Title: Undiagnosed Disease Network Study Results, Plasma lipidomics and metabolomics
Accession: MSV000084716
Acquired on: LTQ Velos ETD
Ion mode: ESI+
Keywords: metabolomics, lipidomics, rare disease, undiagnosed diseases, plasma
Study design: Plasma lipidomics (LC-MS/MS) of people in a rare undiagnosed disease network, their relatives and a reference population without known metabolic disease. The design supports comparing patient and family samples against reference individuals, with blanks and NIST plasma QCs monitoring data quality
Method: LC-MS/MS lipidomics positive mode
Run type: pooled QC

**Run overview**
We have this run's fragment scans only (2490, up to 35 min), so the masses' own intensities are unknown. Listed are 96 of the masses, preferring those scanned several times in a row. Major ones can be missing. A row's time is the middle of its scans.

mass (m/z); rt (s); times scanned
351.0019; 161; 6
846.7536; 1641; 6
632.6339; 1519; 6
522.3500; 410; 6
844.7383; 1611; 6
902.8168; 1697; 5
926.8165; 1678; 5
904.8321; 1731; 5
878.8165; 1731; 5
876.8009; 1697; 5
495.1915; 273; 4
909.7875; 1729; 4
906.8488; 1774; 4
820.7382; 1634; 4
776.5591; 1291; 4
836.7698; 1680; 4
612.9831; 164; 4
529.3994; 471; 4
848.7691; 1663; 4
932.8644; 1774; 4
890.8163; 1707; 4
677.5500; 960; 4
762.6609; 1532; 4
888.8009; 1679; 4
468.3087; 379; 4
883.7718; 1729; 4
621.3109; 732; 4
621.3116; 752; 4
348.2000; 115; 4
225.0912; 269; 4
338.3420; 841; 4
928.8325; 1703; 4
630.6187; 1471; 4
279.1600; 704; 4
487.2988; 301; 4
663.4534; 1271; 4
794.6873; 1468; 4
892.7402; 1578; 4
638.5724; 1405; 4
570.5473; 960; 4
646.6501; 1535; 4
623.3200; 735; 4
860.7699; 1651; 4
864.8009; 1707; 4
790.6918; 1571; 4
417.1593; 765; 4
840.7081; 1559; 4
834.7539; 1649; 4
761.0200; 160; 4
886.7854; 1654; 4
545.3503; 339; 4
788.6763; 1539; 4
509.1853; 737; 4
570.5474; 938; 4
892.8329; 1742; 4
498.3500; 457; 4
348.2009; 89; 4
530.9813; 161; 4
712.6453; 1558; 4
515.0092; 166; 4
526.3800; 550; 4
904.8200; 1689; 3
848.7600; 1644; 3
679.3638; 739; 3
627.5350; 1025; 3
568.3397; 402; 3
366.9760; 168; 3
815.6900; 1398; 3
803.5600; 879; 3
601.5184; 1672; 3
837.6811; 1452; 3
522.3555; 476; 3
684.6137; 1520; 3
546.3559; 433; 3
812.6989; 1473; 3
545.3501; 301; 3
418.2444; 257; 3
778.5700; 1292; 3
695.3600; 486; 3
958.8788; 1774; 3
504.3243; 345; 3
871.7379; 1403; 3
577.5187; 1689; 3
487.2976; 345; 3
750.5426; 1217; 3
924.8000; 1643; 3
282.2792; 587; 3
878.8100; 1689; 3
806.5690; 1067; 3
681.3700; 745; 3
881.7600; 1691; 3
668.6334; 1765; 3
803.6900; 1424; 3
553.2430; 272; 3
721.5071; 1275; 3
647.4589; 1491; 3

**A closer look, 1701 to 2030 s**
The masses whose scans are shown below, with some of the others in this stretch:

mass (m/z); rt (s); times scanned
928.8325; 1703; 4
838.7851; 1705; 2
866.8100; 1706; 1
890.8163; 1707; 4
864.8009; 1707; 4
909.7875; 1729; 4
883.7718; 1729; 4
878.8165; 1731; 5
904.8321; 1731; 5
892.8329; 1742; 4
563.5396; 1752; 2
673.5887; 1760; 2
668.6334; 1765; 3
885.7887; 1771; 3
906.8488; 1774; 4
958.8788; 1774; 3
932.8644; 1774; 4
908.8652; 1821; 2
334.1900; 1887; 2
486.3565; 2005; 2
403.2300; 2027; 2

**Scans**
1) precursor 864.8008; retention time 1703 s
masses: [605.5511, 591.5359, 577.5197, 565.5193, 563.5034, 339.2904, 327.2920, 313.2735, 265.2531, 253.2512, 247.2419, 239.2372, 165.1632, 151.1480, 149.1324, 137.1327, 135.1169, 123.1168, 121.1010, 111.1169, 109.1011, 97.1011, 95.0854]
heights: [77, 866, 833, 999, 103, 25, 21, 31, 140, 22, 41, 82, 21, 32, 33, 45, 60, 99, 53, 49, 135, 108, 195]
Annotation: [M+NH4]+ of TG 51:1, C54H102O6 (rule-based lipid annotation).
Annotated peaks:
- m/z 95.0854 C7H11+
- m/z 97.1011 C7H13+
- m/z 109.1011 C8H13+
- m/z 111.1169 C8H15+
- m/z 121.1010 C9H13+
- m/z 123.1168 C9H15+
- m/z 135.1169 C10H15+
- m/z 137.1327 C10H17+
- m/z 239.2372 C16H31O+
- m/z 247.2419 C18H31+
- m/z 265.2531 C18H33O+
- m/z 563.5034 C36H67O4+
- m/z 565.5193 C36H69O4+
- m/z 577.5197 C37H69O4+
- m/z 591.5359 C38H71O4+
- m/z 605.5511 C39H73O4+

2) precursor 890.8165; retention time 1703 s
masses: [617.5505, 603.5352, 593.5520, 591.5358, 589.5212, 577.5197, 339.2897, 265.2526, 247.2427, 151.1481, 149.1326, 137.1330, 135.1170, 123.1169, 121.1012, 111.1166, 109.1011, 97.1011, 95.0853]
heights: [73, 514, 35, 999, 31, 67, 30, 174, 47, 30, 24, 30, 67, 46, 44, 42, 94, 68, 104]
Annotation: Level 3: TG 53:2 | C56H104O6 | [M+NH4]+. Sum composition; the individual chains are not resolved.
Annotated peaks:
- m/z 95.0853 C7H11+
- m/z 97.1011 C7H13+
- m/z 109.1011 C8H13+
- m/z 111.1166 C8H15+
- m/z 121.1012 C9H13+
- m/z 123.1169 C9H15+
- m/z 135.1170 C10H15+
- m/z 247.2427 C18H31+
- m/z 265.2526 C18H33O+
- m/z 577.5197 C37H69O4+
- m/z 591.5358 C38H71O4+
- m/z 603.5352 C39H71O4+
- m/z 617.5505 C40H73O4+

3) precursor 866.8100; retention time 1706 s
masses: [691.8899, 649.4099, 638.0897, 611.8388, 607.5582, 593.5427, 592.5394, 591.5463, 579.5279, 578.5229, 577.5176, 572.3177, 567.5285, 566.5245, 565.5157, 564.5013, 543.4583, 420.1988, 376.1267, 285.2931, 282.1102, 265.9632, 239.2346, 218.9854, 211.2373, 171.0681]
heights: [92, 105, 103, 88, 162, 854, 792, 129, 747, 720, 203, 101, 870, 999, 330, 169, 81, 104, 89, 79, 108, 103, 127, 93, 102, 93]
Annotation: Ion formula probably C54H106NO6+. The selected precursor is its M+2 isotope peak.

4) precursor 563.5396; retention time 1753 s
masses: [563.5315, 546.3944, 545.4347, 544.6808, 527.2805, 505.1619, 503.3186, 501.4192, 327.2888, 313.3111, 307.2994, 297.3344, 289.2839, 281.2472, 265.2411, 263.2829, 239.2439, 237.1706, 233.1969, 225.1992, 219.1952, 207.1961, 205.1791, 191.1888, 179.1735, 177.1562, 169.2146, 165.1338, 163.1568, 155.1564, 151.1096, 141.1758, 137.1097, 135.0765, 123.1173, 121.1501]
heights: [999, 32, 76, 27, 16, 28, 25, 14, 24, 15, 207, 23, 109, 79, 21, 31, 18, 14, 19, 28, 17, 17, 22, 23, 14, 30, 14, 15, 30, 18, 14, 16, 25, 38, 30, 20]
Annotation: Fragments with one fitting formula: 123.1173 C9H15+.

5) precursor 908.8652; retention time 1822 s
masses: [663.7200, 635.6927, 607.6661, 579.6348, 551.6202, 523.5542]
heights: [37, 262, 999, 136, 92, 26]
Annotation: Composition C57H114NO6+; not identified further.

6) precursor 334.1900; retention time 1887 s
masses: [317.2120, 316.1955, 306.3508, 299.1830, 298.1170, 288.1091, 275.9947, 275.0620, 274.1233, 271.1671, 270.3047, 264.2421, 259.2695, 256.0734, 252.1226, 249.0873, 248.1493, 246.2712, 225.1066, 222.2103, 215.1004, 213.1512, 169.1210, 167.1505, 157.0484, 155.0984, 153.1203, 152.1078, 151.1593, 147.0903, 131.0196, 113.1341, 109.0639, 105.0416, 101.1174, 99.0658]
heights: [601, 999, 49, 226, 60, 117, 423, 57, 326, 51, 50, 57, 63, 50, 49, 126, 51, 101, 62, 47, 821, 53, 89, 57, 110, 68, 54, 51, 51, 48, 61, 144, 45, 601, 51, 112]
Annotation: Fragments with one fitting formula: 152.1078 C9H14NO+, 99.0658 C3H7N4+.

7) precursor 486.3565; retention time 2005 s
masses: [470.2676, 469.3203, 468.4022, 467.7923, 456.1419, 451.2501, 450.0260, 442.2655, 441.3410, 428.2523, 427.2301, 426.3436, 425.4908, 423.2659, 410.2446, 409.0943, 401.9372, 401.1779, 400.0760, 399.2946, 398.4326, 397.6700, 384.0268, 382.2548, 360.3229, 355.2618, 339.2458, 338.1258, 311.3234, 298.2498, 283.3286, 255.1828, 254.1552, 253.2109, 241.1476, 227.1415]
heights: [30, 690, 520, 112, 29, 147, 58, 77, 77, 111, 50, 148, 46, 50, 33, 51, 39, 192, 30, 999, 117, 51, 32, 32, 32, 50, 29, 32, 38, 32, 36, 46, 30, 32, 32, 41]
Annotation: Ion formula probably C30H48NO4+.

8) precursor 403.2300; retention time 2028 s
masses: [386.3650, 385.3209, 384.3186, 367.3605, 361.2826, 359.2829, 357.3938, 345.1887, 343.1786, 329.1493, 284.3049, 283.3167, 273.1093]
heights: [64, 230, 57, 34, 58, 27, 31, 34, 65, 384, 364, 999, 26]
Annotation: Ion formula probably C20H35O8+. This scan alone may not settle the call.

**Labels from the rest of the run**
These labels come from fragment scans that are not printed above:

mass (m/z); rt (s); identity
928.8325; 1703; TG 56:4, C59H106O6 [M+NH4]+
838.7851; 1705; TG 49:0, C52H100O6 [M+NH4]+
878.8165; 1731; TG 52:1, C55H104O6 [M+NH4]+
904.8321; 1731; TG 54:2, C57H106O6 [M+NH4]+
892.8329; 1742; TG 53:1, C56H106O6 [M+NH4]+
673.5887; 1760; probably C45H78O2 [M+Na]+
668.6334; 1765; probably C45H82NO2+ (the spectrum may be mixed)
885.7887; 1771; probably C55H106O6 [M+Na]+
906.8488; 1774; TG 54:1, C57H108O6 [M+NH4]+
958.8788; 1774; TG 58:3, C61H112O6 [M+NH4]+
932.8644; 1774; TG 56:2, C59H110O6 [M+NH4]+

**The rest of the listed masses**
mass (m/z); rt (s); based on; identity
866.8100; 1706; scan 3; perhaps an isotope peak of C54H106NO6+
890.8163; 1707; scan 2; TG 53:2, C56H104O6 [M+NH4]+
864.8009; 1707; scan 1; TG 51:1, C54H102O6 [M+NH4]+
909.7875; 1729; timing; probably [M+Na]+ of the molecule that gives 904.8321 (TG 54:2)
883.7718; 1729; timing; probably [M+Na]+ of the molecule that gives 878.8165 (TG 52:1)
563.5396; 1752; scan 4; unknown
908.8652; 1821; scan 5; C57H114NO6+
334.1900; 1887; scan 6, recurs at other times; unknown (perhaps background, or a peak's tail)
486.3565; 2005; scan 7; tentatively C30H48NO4+
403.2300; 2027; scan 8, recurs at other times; tentatively C20H35O8+ (perhaps background, or a peak's tail)

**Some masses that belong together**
- At 1731 s, 2 masses probably come from one molecule, TG 52:1 (C55H104O6): 878.8165 [M+NH4]+ and 883.7718 [M+Na]+.
- At 1731 s, 2 masses probably come from one molecule, TG 54:2 (C57H106O6): 904.8321 [M+NH4]+ and 909.7875 [M+Na]+.